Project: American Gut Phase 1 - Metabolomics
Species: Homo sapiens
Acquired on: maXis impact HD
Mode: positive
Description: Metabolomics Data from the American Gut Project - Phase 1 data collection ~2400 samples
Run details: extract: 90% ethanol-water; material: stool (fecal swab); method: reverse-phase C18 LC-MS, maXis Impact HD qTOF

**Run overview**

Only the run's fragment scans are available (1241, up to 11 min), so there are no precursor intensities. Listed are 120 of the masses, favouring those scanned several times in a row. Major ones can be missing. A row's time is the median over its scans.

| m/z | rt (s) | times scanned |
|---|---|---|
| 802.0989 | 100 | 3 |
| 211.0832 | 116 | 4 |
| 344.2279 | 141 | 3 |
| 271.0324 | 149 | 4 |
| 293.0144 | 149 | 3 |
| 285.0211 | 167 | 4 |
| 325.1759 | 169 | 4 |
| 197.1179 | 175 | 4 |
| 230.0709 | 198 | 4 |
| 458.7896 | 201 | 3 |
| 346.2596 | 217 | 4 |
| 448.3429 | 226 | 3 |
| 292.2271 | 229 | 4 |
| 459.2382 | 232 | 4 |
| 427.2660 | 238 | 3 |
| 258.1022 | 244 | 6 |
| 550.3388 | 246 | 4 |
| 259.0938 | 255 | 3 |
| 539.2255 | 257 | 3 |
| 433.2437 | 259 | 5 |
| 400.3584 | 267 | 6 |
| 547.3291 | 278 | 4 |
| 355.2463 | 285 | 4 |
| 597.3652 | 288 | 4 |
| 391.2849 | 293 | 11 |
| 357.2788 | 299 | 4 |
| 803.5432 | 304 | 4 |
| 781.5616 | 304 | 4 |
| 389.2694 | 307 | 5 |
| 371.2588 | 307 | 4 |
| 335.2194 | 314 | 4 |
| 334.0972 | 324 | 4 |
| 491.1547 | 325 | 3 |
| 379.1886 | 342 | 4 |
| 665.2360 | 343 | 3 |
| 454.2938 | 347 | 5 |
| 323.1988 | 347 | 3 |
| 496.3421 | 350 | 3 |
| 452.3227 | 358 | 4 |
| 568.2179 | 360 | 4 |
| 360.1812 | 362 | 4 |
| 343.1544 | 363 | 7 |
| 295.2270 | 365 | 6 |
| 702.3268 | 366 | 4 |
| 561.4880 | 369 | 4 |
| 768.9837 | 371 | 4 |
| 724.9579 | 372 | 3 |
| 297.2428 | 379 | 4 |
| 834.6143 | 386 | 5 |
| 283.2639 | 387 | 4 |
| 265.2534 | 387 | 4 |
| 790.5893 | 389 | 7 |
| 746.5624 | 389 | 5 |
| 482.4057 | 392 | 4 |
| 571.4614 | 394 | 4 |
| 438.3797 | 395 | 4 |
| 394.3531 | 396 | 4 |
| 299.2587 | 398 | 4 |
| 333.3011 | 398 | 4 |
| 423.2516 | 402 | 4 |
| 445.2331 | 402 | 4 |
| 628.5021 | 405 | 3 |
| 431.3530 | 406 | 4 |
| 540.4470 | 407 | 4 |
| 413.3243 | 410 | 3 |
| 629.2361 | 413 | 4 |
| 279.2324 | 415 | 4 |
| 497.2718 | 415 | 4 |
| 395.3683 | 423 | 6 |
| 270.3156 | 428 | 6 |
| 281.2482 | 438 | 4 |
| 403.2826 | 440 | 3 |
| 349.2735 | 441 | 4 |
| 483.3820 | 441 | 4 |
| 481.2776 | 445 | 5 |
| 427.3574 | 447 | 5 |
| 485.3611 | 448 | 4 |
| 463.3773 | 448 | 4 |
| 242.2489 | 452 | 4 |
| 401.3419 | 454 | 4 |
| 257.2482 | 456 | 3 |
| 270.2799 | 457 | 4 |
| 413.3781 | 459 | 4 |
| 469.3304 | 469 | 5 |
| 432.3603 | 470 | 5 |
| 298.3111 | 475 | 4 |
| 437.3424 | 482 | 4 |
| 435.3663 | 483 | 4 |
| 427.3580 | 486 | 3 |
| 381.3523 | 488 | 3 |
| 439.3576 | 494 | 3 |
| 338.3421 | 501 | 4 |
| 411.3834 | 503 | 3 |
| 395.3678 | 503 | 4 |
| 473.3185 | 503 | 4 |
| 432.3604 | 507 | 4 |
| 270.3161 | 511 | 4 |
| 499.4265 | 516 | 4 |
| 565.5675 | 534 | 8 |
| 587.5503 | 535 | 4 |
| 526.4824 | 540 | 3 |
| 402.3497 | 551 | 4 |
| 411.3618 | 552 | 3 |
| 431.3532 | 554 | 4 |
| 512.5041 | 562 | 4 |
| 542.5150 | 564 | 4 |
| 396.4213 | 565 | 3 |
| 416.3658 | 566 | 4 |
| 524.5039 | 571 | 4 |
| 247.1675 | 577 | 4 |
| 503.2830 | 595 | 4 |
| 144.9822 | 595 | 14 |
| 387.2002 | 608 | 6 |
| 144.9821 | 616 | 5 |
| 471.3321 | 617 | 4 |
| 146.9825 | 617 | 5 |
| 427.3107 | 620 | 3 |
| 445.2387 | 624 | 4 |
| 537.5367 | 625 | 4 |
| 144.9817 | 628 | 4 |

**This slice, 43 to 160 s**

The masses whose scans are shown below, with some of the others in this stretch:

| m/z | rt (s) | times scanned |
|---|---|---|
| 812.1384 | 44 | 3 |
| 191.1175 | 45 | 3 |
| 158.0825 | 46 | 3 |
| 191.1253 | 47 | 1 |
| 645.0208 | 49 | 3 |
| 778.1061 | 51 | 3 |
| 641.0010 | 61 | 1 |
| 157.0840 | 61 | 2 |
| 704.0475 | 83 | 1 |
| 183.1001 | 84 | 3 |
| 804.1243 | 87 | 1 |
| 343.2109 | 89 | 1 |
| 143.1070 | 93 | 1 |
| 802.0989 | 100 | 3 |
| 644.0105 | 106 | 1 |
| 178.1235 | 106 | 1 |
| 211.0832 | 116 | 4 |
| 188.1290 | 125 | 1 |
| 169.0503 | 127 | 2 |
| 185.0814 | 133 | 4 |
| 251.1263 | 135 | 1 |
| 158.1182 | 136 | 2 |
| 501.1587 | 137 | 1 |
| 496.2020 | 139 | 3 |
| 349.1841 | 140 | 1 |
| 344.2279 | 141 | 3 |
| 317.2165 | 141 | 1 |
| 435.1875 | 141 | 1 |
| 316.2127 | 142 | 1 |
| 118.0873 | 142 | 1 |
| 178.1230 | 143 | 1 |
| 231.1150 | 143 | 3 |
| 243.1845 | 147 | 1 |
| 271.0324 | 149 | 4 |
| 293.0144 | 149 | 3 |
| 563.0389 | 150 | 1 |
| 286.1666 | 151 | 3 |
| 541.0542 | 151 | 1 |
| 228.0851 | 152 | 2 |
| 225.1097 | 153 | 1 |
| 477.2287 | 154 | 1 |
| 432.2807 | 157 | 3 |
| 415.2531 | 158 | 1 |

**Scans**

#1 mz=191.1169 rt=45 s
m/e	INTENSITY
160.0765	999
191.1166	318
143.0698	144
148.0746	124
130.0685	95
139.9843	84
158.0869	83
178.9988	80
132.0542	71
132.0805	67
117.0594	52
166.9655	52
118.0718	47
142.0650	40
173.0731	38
The ion is C11H15N2O+. This scan alone may not settle the call.

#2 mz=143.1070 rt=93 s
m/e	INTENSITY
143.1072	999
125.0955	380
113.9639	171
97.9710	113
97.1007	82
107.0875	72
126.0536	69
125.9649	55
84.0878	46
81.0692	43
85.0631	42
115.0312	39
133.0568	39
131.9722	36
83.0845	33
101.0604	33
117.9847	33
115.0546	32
The ion is C8H15O2+.

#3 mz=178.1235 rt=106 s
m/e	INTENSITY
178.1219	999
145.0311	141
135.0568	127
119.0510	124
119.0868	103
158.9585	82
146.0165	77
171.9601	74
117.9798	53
The ion is C11H16NO+. This scan alone may not settle the call.

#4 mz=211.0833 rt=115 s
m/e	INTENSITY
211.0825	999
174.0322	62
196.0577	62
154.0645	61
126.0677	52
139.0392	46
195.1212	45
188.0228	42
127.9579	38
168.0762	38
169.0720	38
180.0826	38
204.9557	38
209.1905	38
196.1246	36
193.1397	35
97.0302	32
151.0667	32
Best ion formula, uncertain: C8H11N4O3+.

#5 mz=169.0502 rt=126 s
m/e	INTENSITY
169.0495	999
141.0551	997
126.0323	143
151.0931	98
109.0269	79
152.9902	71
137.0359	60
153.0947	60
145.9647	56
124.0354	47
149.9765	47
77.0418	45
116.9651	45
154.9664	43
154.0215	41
[M+H]+ of C8H8O4; a weak lead is 2,6-Dimethoxyquinone, COC1=CC(=O)C=C(OC)C1=O or something close to it.
Peak formulas, by exact mass: 141.0551: C7H9O3+ loss of CO | 169.0495: C8H9O4+ precursor
Possible structures for C8H8O4 [M+H]+ (probability): 0.42 2,6-Dimethoxyquinone, COC1=CC(=O)C=C(OC)C1=O | 0.58 something else

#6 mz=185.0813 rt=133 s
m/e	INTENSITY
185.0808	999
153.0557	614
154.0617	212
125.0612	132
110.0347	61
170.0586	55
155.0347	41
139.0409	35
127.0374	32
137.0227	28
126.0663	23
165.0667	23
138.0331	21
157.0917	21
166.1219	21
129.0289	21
The ion is C9H13O4+. This scan alone may not settle the call.

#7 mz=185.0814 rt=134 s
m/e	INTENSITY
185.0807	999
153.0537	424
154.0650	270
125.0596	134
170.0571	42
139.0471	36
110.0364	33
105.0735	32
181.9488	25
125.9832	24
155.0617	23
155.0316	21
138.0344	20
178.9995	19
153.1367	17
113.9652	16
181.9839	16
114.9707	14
[M+H]+ of C9H12O4; best candidate, uncertain: 3,4,5-Trimethoxyphenol, COc1cc(O)cc(OC)c1OC. This scan alone may not settle the call.
Peak formulas, by exact mass: 125.0596: C7H9O2+ loss of C2H4O2 | 153.0537: C8H9O3+ loss of CH4O | 170.0571: C8H10O4+• | 185.0807: C9H13O4+ precursor
Possible structures for C9H12O4 [M+H]+ (probability): 0.53 3,4,5-Trimethoxyphenol, COc1cc(O)cc(OC)c1OC | 0.05 2,4,5-trimethoxyphenol, COc1cc(OC)c(OC)cc1O | 0.04 2,3,5-trimethoxyphenol, COc1cc(O)c(OC)c(OC)c1 | 0.03 2,4,6-Trimethoxyphenol, COc1cc(OC)c(O)c(OC)c1 | 0.35 something else

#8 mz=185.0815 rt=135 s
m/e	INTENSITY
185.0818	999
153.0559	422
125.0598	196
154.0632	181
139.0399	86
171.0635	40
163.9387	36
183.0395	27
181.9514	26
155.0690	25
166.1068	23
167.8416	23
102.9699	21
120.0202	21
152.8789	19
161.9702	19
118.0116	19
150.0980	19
The ion is C9H13O4+. This scan alone may not settle the call.

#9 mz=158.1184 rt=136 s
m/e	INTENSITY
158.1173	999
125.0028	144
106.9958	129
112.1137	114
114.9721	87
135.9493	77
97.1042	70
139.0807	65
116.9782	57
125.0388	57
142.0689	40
Best ion formula, uncertain: C8H16NO2+. This scan alone may not settle the call.

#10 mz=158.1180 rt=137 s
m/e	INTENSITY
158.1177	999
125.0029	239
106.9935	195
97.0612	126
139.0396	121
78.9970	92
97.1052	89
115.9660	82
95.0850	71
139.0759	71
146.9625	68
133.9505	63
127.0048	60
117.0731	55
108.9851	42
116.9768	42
The ion is C8H16NO2+. This scan alone may not settle the call.

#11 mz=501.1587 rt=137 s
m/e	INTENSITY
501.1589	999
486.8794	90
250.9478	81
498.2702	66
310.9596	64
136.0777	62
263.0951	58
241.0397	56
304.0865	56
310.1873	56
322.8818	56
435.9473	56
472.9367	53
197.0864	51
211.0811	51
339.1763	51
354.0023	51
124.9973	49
The ion is C20H30NaO13+. This ion alone may not settle the call.

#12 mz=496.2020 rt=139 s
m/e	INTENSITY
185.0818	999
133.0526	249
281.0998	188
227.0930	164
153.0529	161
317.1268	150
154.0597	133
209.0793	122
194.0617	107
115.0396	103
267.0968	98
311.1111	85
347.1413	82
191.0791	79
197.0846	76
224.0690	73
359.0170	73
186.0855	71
The ion is C20H34NO13+.

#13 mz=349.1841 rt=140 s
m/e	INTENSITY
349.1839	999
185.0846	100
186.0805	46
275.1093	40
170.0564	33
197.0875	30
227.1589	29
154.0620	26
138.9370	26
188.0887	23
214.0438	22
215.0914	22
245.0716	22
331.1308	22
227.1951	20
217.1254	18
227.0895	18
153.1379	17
Best ion formula, uncertain: C14H30NaO8+. This ion alone may not settle the call.

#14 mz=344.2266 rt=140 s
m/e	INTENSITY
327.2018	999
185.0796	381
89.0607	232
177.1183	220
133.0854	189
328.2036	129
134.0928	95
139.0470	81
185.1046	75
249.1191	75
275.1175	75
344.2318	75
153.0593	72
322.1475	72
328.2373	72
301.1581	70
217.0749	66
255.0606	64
[M+NH4]+ of C14H30O8, probably heptaethylene glycol, OCCOCCOCCOCCOCCOCCOCCO. This scan alone may not settle the call.
Peak formulas, by exact mass: 133.0854: C6H13O3+ from *CCOCCOCCO | 185.0796: C9H13O4+ | 327.2018: C14H31O8+ loss of NH3
Possible structures for C14H30O8 [M+NH4]+ (probability): 0.85 heptaethylene glycol, OCCOCCOCCOCCOCCOCCOCCO | 0.15 something else

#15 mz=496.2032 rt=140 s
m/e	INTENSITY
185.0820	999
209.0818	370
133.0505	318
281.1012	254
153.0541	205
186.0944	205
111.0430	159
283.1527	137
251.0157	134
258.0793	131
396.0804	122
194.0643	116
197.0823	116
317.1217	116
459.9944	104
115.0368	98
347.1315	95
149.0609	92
The ion is C20H34NO13+.
Peak formulas, by exact mass: 111.0430: C6H7O2+ | 153.0541: C8H9O3+ | 185.0820: C12H11NO+• | 194.0643: C6H12NO6+ | 197.0823: C13H11NO+• | 209.0818: C14H11NO+• | 283.1527: C15H23O5+ | 317.1217: C14H21O8+ | 347.1315: C15H23O9+

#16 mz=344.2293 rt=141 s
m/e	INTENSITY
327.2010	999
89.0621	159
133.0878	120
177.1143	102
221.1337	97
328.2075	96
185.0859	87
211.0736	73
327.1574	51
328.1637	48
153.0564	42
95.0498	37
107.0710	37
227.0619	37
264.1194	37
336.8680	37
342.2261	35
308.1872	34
[M+NH4]+ of C14H30O8, probably heptaethylene glycol, OCCOCCOCCOCCOCCOCCOCCO. Likely class: Organooxygen compounds. This scan alone may not settle the call.
Peak formulas, by exact mass: 177.1143: C11H15NO+• | 327.2010: C14H31O8+ loss of NH3
Possible structures for C14H30O8 [M+NH4]+ (probability): 0.85 heptaethylene glycol, OCCOCCOCCOCCOCCOCCOCCO | 0.15 something else

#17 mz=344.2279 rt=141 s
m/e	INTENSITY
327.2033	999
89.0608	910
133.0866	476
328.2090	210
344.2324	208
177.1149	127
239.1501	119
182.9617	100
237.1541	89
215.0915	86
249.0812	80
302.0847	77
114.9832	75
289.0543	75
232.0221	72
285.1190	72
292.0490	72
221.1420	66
The ion is C14H34NO8+. This scan alone may not settle the call.

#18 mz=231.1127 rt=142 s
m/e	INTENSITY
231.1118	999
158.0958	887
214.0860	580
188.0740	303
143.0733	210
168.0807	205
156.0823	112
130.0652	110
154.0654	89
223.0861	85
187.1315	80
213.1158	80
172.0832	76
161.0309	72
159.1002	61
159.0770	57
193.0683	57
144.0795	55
[M+H]+ of C13H14N2O2, probably Tetrahydroharman-3-carboxylic acid, CC1NC(C(=O)O)Cc2c1[nH]c1ccccc21. Likely class: Harmala alkaloids. This scan alone may not settle the call.
Peak formulas, by exact mass: 130.0652: C9H8N+ indolylmethyl (quinolinium) | 143.0733: C10H9N+• | 154.0654: C11H8N+ loss of C2H7NO2 | 158.0958: C11H12N+ loss of C2H3NO2 | 168.0807: C12H10N+ loss of CH5NO2 | 214.0860: C13H12NO2+ loss of NH3 | 231.1118: C13H15N2O2+ precursor
Possible structures for C13H14N2O2 [M+H]+ (probability): 0.77 Tetrahydroharman-3-carboxylic acid, CC1NC(C(=O)O)Cc2c1[nH]c1ccccc21 | 0.23 something else

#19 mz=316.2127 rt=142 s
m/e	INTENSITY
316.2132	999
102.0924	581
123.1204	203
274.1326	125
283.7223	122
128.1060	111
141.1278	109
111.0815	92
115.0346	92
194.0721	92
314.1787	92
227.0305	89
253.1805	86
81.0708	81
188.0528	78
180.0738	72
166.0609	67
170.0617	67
Best ion formula, uncertain: C16H30NO5+. This scan alone may not settle the call.

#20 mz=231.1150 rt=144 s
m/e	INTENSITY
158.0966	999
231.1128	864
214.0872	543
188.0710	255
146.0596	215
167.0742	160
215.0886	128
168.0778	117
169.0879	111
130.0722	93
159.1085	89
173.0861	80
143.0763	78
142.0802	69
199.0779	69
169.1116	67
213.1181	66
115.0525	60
Precursor loses NH3 to 214.0872.

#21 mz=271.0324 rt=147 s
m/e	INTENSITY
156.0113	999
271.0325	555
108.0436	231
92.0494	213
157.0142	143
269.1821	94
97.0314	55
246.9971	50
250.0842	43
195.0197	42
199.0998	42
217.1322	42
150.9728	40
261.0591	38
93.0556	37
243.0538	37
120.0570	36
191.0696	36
[M+H]+ of C9H10N4O2S2, probably sulfamethizole, Cc1nnc(NS(=O)(=O)c2ccc(N)cc2)s1. Likely class: Benzene and substituted derivatives.
Peak formulas, by exact mass: 92.0494: C6H6N+ from *c1ccc(N)cc1 | 108.0436: C6H6NO+ | 156.0113: C6H6NO2S+ from *S(=O)(=O)c1ccc(N)cc1 | 271.0325: C9H11N4O2S2+ precursor
Possible structures for C9H10N4O2S2 [M+H]+ (probability): 0.89 sulfamethizole, Cc1nnc(NS(=O)(=O)c2ccc(N)cc2)s1 | 0.11 something else

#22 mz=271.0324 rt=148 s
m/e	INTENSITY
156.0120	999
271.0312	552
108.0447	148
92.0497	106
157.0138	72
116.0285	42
Putatively sulfamethizole (C9H10N4O2S2, [M+H]+): Cc1nnc(NS(=O)(=O)c2ccc(N)cc2)s1. (Benzenoids / Benzene and substituted derivatives).
Peak formulas, by exact mass: 92.0497: C6H6N+ from *c1ccc(N)cc1 | 108.0447: C6H6NO+ | 156.0120: C6H6NO2S+ from *S(=O)(=O)c1ccc(N)cc1 | 271.0312: C9H11N4O2S2+ precursor

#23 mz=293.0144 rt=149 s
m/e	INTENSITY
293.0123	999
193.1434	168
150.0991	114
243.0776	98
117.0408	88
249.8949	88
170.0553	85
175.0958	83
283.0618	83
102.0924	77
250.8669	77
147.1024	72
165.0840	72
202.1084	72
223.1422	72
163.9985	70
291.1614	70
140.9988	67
Elutes with scan 21, and together they fit one molecule, C9H10N4O2S2, as [M+H]+ there and [M+Na]+ here. The ion is then C9H10N4NaO2S2+.

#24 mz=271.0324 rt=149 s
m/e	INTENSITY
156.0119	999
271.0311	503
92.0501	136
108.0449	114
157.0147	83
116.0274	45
sulfamethizole, C9H10N4O2S2, [M+H]+, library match (level 2). SMILES Cc1nnc(NS(=O)(=O)c2ccc(N)cc2)s1 A positional isomer or stereoisomer could give the same spectrum. (Benzenoids > Benzene and substituted derivatives).
Peak formulas, by exact mass: 92.0501: C6H6N+ from *c1ccc(N)cc1 | 108.0449: C6H6NO+ | 116.0274: C3H6N3S+ | 156.0119: C6H6NO2S+ from *S(=O)(=O)c1ccc(N)cc1 | 271.0311: C9H11N4O2S2+ precursor

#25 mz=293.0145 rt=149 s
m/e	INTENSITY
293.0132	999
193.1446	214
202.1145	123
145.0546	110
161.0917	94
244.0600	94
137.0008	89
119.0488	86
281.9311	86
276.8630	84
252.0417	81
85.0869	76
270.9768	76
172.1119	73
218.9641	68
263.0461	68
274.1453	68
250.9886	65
Comes out with scan 21, and the two masses fit one molecule, C9H10N4O2S2, as [M+H]+ there and [M+Na]+ here. That would make the ion C9H10N4NaO2S2+.

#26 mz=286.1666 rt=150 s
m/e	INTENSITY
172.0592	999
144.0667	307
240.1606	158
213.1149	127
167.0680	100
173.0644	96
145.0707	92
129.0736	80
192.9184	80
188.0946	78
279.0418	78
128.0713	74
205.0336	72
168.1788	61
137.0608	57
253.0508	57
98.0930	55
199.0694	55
Precursor loses CH2O2 to 240.1606. Small ions: 128.0713 C6H10NO2+.

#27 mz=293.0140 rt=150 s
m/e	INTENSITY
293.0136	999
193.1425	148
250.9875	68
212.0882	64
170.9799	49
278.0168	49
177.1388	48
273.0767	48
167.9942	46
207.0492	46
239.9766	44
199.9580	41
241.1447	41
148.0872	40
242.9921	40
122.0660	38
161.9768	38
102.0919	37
Comes out with scan 21, and the two masses fit one molecule, C9H10N4O2S2, as [M+H]+ there and [M+Na]+ here. The ion is then C9H10N4NaO2S2+.

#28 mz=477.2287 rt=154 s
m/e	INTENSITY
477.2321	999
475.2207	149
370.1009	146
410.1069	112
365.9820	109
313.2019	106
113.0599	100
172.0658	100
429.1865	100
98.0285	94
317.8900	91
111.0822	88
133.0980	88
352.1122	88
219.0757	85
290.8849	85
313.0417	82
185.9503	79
Best ion formula, uncertain: C20H38NaO11+. This ion alone may not settle the call.

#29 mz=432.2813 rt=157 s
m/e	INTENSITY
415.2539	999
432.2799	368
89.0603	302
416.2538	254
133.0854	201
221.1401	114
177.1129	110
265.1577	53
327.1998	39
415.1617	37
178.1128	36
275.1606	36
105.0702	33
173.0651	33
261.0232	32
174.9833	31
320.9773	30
[M+NH4]+ of C18H38O10, probably Nonaethylene glycol, OCCOCCOCCOCCOCCOCCOCCOCCOCCO. Likely class: Organooxygen compounds.
Peak formulas, by exact mass: 89.0603: C4H9O2+ from *CCOCCO | 133.0854: C6H13O3+ from *CCOCCOCCO | 177.1129: C8H17O4+ from *CCOCCOCCOCCO | 221.1401: C13H19NO2+• | 415.2539: C18H39O10+ loss of NH3 | 432.2799: C18H42NO10+ precursor
Possible structures for C18H38O10 [M+NH4]+ (probability): 0.83 Nonaethylene glycol, OCCOCCOCCOCCOCCOCCOCCOCCOCCO | 0.17 something else

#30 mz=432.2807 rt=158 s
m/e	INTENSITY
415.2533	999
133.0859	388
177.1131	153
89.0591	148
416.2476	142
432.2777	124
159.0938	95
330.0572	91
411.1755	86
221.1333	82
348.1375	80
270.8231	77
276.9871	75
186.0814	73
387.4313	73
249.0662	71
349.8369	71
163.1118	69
Best ion formula, uncertain: C18H42NO10+. This ion alone may not settle the call.
Peak formulas, by exact mass: 89.0591: C4H9O2+ | 133.0859: C6H13O3+ | 163.1118: C11H15O+ | 221.1333: C17H17+ | 415.2533: C18H39O10+ loss of NH3 | 416.2476: C17H38NO10+ loss of CH4 | 432.2777: C18H42NO10+ precursor

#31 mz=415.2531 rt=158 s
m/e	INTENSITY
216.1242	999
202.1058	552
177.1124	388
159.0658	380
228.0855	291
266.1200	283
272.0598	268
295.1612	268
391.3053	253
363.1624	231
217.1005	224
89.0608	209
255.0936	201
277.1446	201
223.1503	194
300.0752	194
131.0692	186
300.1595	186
Appears at about the same time as scan 29, and together they fit one molecule, C18H38O10, as [M+NH4]+ there and [M+H]+ here. The ion is then C18H39O10+.

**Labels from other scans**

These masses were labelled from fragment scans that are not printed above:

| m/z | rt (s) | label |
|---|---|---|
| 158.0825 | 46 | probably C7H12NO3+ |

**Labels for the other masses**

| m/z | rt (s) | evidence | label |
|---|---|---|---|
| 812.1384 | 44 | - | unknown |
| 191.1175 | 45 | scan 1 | probably C11H15N2O+ |
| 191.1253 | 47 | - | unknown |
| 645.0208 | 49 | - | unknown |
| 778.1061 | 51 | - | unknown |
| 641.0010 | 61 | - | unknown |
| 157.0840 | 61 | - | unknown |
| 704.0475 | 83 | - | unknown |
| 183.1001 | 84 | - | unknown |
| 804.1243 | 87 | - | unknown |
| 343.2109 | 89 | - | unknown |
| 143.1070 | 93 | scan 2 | probably C8H15O2+ |
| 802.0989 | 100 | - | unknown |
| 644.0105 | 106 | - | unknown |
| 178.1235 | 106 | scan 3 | probably C11H16NO+ |
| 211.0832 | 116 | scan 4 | tentatively C8H11N4O3+ |
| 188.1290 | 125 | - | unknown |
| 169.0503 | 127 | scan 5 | tentatively 2,6-Dimethoxyquinone or an isomer, C8H8O4 [M+H]+ |
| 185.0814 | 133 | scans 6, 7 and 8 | tentatively 3,4,5-Trimethoxyphenol, C9H12O4 [M+H]+ |
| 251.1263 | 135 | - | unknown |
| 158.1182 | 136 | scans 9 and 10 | tentatively C8H16NO2+ |
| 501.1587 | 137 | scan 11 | probably C20H30NaO13+ |
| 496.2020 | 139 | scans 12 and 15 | probably C20H34NO13+ |
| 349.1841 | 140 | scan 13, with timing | probably [M+Na]+ of the molecule that gives 344.2279 (likely heptaethylene glycol), usually a lab contaminant |
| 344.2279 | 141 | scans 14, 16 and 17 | likely heptaethylene glycol, C14H30O8 [M+NH4]+, usually a lab contaminant |
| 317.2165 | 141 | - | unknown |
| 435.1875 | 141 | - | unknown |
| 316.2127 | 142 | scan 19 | tentatively C16H30NO5+ |
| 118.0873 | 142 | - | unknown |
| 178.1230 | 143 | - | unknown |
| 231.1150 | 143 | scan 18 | likely Tetrahydroharman-3-carboxylic acid, C13H14N2O2 [M+H]+ |
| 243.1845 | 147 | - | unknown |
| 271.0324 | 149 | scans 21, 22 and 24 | likely sulfamethizole, C9H10N4O2S2 [M+H]+, often an added standard |
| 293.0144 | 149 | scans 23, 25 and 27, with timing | probably [M+Na]+ of the molecule that gives 271.0324 (likely sulfamethizole), often an added standard |
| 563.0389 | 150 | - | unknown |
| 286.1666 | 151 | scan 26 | unknown |
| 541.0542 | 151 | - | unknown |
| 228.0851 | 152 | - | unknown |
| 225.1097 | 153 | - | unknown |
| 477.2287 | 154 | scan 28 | tentatively C20H38NaO11+ |
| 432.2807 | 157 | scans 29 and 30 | likely Nonaethylene glycol, C18H38O10 [M+NH4]+, usually a lab contaminant |
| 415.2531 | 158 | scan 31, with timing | probably [M+H]+ of the molecule that gives 432.2807 (likely Nonaethylene glycol), usually a lab contaminant |

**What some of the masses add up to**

- At 141 s, 2 masses probably come from one molecule, likely heptaethylene glycol (C14H30O8), usually a lab contaminant: 344.2279 [M+NH4]+ and 349.1841 [M+Na]+.
- At 149 s, 2 masses probably come from one molecule, likely sulfamethizole (C9H10N4O2S2), often an added standard: 271.0324 [M+H]+ and 293.0144 [M+Na]+.
- At 157 s, 2 masses probably come from one molecule, likely Nonaethylene glycol (C18H38O10), usually a lab contaminant: 432.2807 [M+NH4]+ and 415.2531 [M+H]+.